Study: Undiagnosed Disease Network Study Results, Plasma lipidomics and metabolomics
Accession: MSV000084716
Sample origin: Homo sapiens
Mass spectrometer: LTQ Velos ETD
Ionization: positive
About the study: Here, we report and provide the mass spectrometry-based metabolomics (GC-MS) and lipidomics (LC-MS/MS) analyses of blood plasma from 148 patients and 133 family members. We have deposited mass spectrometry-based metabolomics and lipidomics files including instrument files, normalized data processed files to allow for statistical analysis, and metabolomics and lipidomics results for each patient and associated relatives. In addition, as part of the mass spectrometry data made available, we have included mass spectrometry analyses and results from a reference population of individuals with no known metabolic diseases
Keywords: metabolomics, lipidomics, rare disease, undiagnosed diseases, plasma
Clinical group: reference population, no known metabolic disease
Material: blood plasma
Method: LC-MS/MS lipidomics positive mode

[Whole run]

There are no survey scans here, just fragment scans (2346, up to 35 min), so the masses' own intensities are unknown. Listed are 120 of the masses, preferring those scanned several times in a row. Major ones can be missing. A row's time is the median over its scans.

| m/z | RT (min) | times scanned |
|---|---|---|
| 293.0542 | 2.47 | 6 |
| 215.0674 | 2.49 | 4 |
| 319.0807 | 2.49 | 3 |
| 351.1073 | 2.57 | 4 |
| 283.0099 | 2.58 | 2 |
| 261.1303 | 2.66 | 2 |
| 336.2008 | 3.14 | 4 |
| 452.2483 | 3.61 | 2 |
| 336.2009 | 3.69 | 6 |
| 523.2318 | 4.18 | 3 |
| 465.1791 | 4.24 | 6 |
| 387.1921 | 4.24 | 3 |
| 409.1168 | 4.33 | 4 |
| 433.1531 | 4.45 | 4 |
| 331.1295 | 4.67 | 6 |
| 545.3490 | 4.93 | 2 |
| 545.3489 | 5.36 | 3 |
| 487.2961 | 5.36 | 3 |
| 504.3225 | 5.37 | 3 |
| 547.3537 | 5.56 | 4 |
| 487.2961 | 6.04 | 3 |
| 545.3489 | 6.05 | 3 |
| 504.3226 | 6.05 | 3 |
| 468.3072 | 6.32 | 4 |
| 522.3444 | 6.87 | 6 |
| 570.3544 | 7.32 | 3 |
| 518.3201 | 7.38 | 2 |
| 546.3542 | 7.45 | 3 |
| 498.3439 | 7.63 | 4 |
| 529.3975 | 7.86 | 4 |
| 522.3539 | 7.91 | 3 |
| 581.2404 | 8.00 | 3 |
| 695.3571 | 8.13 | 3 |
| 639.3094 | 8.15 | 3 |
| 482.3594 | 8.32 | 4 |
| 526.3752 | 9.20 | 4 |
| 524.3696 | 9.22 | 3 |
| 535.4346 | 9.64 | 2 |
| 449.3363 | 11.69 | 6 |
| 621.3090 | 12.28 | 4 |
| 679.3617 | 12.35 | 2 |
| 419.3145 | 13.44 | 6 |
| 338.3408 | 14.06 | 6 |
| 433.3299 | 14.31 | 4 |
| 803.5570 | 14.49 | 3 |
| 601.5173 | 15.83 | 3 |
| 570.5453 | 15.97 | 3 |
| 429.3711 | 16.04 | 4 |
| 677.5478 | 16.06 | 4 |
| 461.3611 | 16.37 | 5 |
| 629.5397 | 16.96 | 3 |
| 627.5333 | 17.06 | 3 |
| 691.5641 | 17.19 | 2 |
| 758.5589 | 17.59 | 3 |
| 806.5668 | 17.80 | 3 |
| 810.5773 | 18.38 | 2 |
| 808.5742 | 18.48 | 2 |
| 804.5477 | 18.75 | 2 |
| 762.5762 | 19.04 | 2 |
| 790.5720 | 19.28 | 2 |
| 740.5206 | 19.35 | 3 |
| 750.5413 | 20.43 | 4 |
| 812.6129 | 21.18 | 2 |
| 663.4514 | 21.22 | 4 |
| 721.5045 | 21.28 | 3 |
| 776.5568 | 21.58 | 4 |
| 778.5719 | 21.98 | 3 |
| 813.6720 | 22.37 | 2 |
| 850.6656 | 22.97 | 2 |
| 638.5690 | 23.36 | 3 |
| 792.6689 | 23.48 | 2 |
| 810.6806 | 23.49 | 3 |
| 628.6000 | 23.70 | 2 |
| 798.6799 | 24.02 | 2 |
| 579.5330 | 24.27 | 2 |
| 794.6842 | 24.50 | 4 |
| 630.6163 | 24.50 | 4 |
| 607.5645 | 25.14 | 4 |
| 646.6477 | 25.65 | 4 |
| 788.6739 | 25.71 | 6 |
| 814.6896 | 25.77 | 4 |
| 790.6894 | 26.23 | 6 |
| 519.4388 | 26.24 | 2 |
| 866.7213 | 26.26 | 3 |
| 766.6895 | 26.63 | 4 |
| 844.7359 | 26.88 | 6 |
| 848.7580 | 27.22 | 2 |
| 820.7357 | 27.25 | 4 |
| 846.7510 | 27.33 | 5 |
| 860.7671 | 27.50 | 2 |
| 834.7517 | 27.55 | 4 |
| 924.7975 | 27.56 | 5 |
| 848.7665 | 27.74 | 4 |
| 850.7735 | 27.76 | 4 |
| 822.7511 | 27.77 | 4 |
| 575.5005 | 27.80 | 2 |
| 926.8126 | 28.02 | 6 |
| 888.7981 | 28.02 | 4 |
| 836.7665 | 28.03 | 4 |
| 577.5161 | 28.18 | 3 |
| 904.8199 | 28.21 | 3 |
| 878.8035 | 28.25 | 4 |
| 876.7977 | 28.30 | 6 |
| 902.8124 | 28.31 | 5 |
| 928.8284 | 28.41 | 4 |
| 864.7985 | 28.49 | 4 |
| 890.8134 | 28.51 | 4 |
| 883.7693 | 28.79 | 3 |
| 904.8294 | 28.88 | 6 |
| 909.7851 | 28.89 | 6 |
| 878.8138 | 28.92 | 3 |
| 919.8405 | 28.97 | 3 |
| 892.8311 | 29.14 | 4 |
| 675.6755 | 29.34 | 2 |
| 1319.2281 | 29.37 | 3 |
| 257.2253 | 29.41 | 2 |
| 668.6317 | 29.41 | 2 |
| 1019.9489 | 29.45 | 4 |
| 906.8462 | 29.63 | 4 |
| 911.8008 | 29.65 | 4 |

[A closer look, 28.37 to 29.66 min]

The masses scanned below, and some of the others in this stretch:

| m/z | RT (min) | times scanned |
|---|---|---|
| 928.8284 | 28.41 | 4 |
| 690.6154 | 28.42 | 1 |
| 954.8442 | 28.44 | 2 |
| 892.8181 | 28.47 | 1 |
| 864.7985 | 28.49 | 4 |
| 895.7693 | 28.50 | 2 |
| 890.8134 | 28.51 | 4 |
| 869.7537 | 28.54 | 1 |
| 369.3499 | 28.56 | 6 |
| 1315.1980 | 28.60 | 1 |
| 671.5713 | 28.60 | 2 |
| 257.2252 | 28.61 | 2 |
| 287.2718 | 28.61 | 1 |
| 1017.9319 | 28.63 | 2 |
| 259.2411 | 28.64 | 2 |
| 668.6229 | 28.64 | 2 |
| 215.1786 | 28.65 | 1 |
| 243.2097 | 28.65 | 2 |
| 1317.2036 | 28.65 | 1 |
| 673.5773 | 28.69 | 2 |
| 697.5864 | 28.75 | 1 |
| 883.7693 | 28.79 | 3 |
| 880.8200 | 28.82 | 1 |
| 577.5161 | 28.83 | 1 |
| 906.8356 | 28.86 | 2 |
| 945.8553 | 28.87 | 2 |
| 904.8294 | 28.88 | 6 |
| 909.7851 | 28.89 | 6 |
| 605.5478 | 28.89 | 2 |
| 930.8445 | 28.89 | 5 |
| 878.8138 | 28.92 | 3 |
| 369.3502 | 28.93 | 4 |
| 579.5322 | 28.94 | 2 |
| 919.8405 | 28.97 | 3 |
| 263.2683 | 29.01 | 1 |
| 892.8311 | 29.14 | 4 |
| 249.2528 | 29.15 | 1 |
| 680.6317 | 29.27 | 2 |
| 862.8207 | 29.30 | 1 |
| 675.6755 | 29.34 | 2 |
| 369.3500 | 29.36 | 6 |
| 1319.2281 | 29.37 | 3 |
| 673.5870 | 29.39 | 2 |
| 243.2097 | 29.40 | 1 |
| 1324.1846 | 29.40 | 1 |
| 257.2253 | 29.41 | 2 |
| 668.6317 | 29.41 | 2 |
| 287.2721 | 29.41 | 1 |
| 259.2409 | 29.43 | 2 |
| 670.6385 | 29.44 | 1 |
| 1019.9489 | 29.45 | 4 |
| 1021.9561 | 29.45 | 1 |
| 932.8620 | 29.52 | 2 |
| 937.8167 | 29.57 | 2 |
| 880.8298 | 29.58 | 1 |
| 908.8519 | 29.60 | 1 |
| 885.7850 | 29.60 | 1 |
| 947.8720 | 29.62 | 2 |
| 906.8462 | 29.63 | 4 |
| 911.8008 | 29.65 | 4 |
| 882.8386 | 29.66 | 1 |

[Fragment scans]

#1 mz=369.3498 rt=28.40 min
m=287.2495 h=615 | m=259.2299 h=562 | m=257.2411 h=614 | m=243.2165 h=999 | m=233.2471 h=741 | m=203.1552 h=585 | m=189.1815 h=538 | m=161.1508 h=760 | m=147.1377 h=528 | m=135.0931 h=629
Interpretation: Best ion formula, uncertain: C27H45+. A better scan would help confirm this. Much of the strong signal is not assigned to this ion.

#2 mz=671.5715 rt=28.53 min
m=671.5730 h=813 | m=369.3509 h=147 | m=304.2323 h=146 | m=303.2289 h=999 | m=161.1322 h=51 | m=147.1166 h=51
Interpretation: A weak lead: CE 18:2, C45H76O2, [M+Na]+.
Peak assignments:
- 671.5730: C45H76NaO2+ (precursor)
- 369.3509: C27H45+
- 303.2289: C18H32NaO2+
- 161.1322: C12H17+
- 147.1166: C11H15+

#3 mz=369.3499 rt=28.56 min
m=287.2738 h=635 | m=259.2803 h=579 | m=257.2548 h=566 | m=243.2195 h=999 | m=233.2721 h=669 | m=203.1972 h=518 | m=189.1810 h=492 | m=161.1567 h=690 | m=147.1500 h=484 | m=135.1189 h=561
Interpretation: Ion formula C27H45+; adduct and structure open. A better scan would help confirm this. Much of the strong signal is not assigned to this ion.

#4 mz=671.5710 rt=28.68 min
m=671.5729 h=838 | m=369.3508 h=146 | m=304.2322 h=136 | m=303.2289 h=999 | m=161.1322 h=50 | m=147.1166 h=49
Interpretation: A weak lead: CE 18:2, C45H76O2, [M+Na]+.
Peak assignments:
- 671.5729: C45H76NaO2+ (precursor)
- 369.3508: C27H45+
- 303.2289: C18H32NaO2+
- 161.1322: C12H17+
- 147.1166: C11H15+

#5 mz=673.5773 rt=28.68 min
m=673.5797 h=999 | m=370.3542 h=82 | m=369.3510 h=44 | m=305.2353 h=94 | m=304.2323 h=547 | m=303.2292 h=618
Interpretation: Best ion formula, uncertain: C45H76NaO2+. The selected precursor is its M+2 isotope peak.

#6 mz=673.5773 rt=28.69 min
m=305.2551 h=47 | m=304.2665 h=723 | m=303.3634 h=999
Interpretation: Best ion formula, uncertain: C45H76NaO2+. The selected precursor is its M+2 isotope peak.

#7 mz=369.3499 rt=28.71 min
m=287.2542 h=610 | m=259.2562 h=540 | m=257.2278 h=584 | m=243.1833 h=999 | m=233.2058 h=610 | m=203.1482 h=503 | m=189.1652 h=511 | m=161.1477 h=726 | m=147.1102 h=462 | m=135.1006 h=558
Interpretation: Best ion formula, uncertain: C27H45+. A better scan would help confirm this. Much of the strong signal is not assigned to this ion.

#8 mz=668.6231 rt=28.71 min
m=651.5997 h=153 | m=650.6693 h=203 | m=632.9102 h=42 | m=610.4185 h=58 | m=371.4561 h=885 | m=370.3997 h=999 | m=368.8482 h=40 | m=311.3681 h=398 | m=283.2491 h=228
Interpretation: Best ion formula, uncertain: C45H80NO2+. The selected precursor is its M+2 isotope peak.

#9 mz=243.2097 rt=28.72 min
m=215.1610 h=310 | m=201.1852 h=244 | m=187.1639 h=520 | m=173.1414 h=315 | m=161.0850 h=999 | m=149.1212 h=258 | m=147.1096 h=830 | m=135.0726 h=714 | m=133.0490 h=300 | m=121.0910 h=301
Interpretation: Ion formula C18H27+; adduct and structure open. A better scan would help confirm this. Much of the strong signal is not assigned to this ion.

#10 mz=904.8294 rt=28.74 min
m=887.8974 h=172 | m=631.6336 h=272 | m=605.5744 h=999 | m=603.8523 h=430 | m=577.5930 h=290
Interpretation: Best ion formula, uncertain: C57H110NO6+.

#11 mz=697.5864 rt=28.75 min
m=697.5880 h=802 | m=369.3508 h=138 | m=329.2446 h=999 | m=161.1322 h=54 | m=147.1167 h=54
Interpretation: Likely formula C47H78O2 ([M+Na]+, ion C47H78NaO2+). Class: Steroids and steroid derivatives.
Peak assignments:
- 697.5880: C47H78NaO2+ (precursor)
- 369.3508: C27H45+
- 329.2446: C20H34NaO2+
- 161.1322: C12H17+
- 147.1167: C11H15+

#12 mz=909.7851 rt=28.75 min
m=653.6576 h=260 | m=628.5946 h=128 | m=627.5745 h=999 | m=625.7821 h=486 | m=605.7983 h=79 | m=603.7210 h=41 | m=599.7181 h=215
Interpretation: Ion formula C57H106NaO6+; adduct and structure open. A better scan would help confirm this.

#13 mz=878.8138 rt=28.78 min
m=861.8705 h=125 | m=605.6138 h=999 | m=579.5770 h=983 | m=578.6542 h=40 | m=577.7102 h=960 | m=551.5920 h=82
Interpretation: Best ion formula, uncertain: C55H108NO6+. A better scan would help confirm this.

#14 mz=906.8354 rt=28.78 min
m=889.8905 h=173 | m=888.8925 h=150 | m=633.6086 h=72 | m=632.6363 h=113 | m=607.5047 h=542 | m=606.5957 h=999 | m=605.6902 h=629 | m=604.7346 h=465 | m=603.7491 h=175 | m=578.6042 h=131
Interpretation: Ion formula C57H110NO6+; adduct and structure open. The selected precursor is its M+2 isotope peak.

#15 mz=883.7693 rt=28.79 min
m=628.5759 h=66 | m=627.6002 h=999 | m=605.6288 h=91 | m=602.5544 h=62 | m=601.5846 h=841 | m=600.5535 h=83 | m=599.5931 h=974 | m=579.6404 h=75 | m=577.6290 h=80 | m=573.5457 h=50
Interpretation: Ion formula C55H104NaO6+; adduct and structure open. A better scan would help confirm this.

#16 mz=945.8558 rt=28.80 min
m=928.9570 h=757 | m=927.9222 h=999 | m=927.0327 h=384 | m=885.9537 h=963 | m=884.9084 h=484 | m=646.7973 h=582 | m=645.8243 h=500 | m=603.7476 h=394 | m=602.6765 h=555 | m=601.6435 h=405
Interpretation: Best ion formula, uncertain: C59H113N2O6+. This ion alone may not settle the call.

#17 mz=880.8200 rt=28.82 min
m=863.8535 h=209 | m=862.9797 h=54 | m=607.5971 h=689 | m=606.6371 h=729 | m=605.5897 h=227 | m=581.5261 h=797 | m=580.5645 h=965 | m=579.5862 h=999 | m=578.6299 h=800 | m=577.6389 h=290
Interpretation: Best ion formula, uncertain: C55H108NO6+. The selected precursor is its M+2 isotope peak.

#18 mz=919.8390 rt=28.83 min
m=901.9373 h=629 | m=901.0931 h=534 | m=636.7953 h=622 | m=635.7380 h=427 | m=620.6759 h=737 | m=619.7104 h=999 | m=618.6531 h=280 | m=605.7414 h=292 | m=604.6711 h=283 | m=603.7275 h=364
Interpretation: Best ion formula, uncertain: C57H111N2O6+. This ion alone may not settle the call.

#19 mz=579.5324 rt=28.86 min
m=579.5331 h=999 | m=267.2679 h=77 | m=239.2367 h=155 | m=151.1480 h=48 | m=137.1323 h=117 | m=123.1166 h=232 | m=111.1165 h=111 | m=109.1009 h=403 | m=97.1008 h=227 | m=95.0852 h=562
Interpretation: Best ion formula, uncertain: C37H71O4+.
Peak assignments:
- 579.5331: C37H71O4+ (precursor)
- 267.2679: C18H35O+
- 239.2367: C16H31O+
- 151.1480: C11H19+
- 137.1323: C10H17+
- 123.1166: C9H15+
- 111.1165: C8H15+
- 109.1009: C8H13+
- 97.1008: C7H13+
- 95.0852: C7H11+

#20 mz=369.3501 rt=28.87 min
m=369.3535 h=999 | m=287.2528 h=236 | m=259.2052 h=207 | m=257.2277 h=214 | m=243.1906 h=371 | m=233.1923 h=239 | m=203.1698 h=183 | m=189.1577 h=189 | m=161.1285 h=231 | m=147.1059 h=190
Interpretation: Fragments with one fitting formula: 161.1285 C7H17N2O2+.

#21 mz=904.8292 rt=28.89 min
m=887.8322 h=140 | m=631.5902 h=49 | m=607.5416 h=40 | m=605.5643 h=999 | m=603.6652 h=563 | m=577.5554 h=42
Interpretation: Best ion formula, uncertain: C57H110NO6+.

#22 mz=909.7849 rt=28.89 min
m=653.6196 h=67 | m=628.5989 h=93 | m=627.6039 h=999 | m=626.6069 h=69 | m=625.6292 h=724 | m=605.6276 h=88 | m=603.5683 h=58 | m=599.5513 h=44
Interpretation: Likely formula C57H106O6 ([M+Na]+, ion C57H106NaO6+). Class: Glycerolipids. A better scan would help confirm this.
Peak assignments:
- 625.6292: C44H81O+

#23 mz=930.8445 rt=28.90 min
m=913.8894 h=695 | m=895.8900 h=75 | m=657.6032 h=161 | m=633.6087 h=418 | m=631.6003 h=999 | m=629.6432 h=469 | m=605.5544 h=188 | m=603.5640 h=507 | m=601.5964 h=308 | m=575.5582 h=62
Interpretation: Best ion formula, uncertain: C59H112NO6+.

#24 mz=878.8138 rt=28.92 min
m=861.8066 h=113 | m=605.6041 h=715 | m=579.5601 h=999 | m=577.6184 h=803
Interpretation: Best ion formula, uncertain: C55H108NO6+.

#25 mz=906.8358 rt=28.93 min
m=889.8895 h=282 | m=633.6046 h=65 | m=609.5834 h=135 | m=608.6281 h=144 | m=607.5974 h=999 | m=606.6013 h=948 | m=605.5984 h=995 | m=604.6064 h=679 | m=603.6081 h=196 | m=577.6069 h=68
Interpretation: Ion formula C57H110NO6+; adduct and structure open. The selected precursor is its M+2 isotope peak.

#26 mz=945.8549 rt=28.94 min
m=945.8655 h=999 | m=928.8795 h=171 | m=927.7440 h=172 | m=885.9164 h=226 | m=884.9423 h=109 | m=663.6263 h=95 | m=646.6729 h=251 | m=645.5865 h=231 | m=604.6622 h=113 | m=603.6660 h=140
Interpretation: Best ion formula, uncertain: C59H113N2O6+. This ion alone may not settle the call.

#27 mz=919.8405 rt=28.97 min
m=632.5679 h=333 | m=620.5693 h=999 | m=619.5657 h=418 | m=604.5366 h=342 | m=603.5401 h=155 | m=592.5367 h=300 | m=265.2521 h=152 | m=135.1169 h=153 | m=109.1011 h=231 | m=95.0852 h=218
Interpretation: Ion formula C57H111N2O6+; adduct and structure open. This ion alone may not settle the call.
Peak assignments:
- 619.5657: C40H75O4+
- 265.2521: C18H33O+
- 135.1169: C10H15+
- 109.1011: C8H13+
- 95.0852: C7H11+

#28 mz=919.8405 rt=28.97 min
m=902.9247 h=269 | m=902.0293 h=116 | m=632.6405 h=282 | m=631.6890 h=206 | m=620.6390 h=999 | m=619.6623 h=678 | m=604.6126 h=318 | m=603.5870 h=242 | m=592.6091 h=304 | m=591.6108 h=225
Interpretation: Best ion formula, uncertain: C57H111N2O6+. This ion alone may not settle the call.

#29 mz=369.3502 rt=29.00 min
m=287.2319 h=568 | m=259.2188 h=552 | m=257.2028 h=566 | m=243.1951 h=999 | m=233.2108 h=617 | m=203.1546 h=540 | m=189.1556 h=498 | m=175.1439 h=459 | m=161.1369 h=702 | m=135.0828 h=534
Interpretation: Unassigned.

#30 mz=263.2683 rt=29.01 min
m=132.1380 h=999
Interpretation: Best ion formula, uncertain: C14H35N2O2+.
Peak assignments:
- 132.1380: C7H18NO+

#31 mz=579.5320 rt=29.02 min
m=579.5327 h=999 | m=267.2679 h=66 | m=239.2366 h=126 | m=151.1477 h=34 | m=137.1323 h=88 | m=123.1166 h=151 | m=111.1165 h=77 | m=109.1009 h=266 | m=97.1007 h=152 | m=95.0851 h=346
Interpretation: Best ion formula, uncertain: C37H71O4+.
Peak assignments:
- 579.5327: C37H71O4+ (precursor)
- 267.2679: C18H35O+
- 239.2366: C16H31O+
- 151.1477: C11H19+
- 137.1323: C10H17+
- 123.1166: C9H15+
- 111.1165: C8H15+
- 109.1009: C8H13+
- 97.1007: C7H13+
- 95.0851: C7H11+

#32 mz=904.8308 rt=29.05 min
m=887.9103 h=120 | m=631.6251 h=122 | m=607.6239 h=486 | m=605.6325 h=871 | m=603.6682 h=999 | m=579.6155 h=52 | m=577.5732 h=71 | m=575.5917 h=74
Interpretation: Elutes with scan 22, and together they fit one molecule, C57H106O6, as [M+Na]+ there and [M+NH4]+ here. The ion is then C57H110NO6+.

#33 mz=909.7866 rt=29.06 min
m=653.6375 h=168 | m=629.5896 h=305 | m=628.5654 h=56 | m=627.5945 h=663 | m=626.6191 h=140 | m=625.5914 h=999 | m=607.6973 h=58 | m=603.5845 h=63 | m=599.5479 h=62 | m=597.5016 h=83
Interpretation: Likely formula C57H106O6 ([M+Na]+, ion C57H106NaO6+). Class: Glycerolipids. A better scan would help confirm this.
Peak assignments:
- 625.5914: C43H77O2+

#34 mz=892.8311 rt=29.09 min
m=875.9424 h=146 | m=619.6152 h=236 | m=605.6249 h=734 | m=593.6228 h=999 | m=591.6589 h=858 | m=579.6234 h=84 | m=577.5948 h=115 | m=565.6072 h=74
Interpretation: Best ion formula, uncertain: C56H110NO6+. A better scan would help confirm this.

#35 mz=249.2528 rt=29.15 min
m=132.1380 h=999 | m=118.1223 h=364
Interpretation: Fragments with one fitting formula: 132.1380 C7H18NO+, 118.1223 C6H16NO+.

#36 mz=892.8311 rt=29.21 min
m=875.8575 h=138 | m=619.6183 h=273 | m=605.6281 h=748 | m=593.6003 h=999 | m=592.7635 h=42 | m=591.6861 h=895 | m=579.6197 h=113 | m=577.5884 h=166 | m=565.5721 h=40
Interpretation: Best ion formula, uncertain: C56H110NO6+. A better scan would help confirm this.

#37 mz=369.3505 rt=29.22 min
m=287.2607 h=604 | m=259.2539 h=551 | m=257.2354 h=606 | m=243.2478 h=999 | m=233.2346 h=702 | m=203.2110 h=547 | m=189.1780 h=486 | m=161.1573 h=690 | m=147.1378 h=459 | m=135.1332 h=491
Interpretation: Best ion formula, uncertain: C27H45+. A better scan would help confirm this. Much of the strong signal is not assigned to this ion.

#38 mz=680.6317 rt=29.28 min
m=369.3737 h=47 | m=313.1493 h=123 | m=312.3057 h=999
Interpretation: Best ion formula, uncertain: C46H82NO2+. A better scan would help confirm this. Much of the strong signal is not assigned to this ion.

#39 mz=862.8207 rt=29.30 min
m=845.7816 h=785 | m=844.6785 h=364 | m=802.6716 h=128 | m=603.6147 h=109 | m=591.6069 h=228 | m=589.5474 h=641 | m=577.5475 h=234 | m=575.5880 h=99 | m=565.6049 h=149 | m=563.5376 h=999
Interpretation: Best ion formula, uncertain: C55H108NO5+.

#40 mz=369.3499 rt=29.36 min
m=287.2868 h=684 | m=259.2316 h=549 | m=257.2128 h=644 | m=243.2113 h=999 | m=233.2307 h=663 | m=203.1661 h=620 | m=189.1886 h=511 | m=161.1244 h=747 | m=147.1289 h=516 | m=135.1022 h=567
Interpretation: Best ion formula, uncertain: C27H45+. A better scan would help confirm this. Much of the strong signal is not assigned to this ion.

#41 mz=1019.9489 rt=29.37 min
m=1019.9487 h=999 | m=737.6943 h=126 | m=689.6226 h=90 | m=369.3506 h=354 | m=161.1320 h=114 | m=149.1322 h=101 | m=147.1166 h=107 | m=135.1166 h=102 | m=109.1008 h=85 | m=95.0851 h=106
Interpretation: Likely formula C72H122O2 ([M+H]+, ion C72H123O2+). A better scan would help confirm this.
Structure candidates for C72H122O2 [M+H]+, most likely first:
- 0.25 CC(C)CCCC(C)C1CCC2C3CC=C4CC(CCCCCCCCC=CCCCCCCCC(=O)OC5CCC6(C)C(=CCC7C6CCC6(C)C(C(C)CCCC(C)C)CCC76)C5)CCC4(C)C3CCC12C
- 0.75 other
Peak assignments:
- 1019.9487: C72H123O2+ (precursor)
- 737.6943: C54H89+
- 689.6226: C48H81O2+
- 369.3506: C27H45+
- 161.1320: C12H17+
- 149.1322: C11H17+
- 147.1166: C11H15+
- 135.1166: C10H15+
- 109.1008: C8H13+
- 95.0851: C7H11+

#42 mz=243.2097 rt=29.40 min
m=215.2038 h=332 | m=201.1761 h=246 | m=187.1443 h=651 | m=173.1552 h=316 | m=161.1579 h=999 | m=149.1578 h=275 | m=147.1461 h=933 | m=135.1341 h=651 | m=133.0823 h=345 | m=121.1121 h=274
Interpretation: Ion formula C18H27+; adduct and structure open. A better scan would help confirm this. Much of the strong signal is not assigned to this ion.

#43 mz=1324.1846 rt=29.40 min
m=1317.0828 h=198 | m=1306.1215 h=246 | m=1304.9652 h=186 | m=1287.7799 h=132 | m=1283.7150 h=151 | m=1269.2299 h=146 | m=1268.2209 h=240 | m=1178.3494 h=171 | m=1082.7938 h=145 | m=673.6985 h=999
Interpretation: Best ion formula, uncertain: C90H156NaO4+. This ion alone may not settle the call. Much of the strong signal is not assigned to this ion.

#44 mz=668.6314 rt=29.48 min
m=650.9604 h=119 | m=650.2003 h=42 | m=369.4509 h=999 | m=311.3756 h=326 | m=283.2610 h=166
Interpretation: Best ion formula, uncertain: C45H82NO2+. A better scan would help confirm this.

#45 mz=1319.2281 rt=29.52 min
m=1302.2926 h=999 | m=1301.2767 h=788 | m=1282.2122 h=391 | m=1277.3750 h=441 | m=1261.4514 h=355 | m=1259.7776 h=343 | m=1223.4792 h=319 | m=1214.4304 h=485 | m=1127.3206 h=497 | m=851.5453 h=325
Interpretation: Best ion formula, uncertain: C90H160NO4+. This ion alone may not settle the call.

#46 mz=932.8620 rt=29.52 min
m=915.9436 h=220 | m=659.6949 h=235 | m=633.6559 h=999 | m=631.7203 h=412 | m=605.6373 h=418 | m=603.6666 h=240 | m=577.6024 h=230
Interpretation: Best ion formula, uncertain: C59H114NO6+.

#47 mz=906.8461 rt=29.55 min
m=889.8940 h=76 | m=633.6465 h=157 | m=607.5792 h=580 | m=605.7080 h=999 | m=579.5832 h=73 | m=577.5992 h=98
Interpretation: Best ion formula, uncertain: C57H112NO6+. A better scan would help confirm this.

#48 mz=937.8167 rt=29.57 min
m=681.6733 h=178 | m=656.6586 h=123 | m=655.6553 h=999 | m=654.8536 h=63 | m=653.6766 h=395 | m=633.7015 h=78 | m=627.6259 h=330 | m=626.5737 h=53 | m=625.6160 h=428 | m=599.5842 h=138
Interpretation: Ion formula C59H110NaO6+; adduct and structure open. A better scan would help confirm this.

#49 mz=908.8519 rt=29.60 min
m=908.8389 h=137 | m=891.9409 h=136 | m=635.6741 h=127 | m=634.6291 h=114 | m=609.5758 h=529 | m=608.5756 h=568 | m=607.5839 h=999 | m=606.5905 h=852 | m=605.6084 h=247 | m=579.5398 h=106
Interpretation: Ion formula C57H112NO6+; adduct and structure open. The selected precursor is its M+2 isotope peak.

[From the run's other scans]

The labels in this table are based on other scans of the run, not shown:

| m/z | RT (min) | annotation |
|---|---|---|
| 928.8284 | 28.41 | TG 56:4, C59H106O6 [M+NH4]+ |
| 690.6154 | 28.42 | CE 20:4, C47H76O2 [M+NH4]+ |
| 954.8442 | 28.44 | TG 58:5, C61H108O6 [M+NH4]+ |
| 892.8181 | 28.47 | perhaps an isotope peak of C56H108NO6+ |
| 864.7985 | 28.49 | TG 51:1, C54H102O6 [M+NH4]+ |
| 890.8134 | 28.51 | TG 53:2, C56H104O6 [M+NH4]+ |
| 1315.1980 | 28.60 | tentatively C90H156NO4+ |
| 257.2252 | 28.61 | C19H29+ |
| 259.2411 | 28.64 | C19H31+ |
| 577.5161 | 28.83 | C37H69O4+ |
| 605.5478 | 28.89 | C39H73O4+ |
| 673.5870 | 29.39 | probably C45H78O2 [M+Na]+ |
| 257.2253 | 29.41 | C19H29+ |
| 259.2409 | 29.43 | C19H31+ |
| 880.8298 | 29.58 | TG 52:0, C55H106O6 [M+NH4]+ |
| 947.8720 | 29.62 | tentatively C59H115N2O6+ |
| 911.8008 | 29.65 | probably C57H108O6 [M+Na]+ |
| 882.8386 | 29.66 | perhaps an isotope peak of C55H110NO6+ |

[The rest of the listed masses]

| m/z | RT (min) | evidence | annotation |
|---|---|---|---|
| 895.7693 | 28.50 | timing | probably [M+Na]+ of the molecule that gives 890.8134 (TG 53:2) |
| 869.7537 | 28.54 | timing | probably [M+Na]+ of the molecule that gives 864.7985 (TG 51:1) |
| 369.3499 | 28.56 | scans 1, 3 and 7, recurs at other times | tentatively C27H45+ (the spectrum may be mixed) (perhaps background, or a peak's tail) |
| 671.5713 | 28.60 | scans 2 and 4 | tentatively CE 18:2, C45H76O2 [M+Na]+ |
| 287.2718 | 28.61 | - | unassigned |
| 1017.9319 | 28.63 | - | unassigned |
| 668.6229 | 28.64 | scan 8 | perhaps an isotope peak of C45H80NO2+ |
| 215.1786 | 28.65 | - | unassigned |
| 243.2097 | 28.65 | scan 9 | probably C18H27+ (the spectrum may be mixed) |
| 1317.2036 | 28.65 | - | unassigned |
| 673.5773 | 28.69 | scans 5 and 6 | perhaps an isotope peak of C45H76NaO2+ |
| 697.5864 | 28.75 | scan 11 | probably C47H78O2 [M+Na]+ |
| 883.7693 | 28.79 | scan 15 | probably C55H104NaO6+ |
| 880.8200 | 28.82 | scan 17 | perhaps an isotope peak of C55H108NO6+ |
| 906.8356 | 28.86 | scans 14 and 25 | perhaps an isotope peak of C57H110NO6+ |
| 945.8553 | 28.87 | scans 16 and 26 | tentatively C59H113N2O6+ |
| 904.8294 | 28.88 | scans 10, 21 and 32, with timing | probably [M+NH4]+ of the molecule that gives 909.7851 (C57H106O6) |
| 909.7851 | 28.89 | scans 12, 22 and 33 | probably C57H106O6 [M+Na]+ |
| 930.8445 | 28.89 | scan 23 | tentatively C59H112NO6+ |
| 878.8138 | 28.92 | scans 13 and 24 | tentatively C55H108NO6+ |
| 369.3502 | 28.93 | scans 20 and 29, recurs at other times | unassigned (perhaps background, or a peak's tail) |
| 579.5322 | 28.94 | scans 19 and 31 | tentatively C37H71O4+ |
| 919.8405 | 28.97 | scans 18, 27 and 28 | tentatively C57H111N2O6+ |
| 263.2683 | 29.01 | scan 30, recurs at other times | tentatively C14H35N2O2+ (perhaps background, or a peak's tail) |
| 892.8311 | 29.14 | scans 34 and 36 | tentatively C56H110NO6+ |
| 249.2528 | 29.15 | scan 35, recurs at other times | unassigned (perhaps background, or a peak's tail) |
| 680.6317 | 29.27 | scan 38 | tentatively C46H82NO2+ (the spectrum may be mixed) |
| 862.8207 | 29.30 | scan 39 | tentatively C55H108NO5+ |
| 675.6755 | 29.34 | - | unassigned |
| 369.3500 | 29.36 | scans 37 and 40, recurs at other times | tentatively C27H45+ (the spectrum may be mixed) (perhaps background, or a peak's tail) |
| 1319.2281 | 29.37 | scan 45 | tentatively C90H160NO4+ |
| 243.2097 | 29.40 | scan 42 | probably C18H27+ (the spectrum may be mixed) |
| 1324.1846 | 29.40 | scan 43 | tentatively C90H156NaO4+ (the spectrum may be mixed) |
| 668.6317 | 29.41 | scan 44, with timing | probably [M+NH4]+ of the molecule that gives 673.5870 (C45H78O2) |
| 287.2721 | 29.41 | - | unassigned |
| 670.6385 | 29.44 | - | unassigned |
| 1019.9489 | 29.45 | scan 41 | probably C72H122O2 [M+H]+ |
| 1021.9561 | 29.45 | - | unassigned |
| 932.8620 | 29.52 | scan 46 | tentatively C59H114NO6+ |
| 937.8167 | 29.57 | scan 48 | probably C59H110NaO6+ |
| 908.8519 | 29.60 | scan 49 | perhaps an isotope peak of C57H112NO6+ |
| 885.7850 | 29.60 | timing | probably [M+Na]+ of the molecule that gives 880.8298 (TG 52:0) |
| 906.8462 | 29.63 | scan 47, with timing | probably [M+NH4]+ of the molecule that gives 911.8008 (C57H108O6) |

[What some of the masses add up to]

- At 28.49 min, 2 masses probably come from one molecule, TG 51:1 (C54H102O6): 864.7985 [M+NH4]+ and 869.7537 [M+Na]+.
- At 28.51 min, 2 masses probably come from one molecule, TG 53:2 (C56H104O6): 890.8134 [M+NH4]+ and 895.7693 [M+Na]+.
- At 28.89 min, 2 masses probably come from one molecule, C57H106O6: 909.7851 [M+Na]+ and 904.8294 [M+NH4]+.
- At 29.39 min, 2 masses probably come from one molecule, C45H78O2: 673.5870 [M+Na]+ and 668.6317 [M+NH4]+.
- At 29.58 min, 2 masses probably come from one molecule, TG 52:0 (C55H106O6): 880.8298 [M+NH4]+ and 885.7850 [M+Na]+.
- At 29.65 min, 2 masses probably come from one molecule, C57H108O6: 911.8008 [M+Na]+ and 906.8462 [M+NH4]+.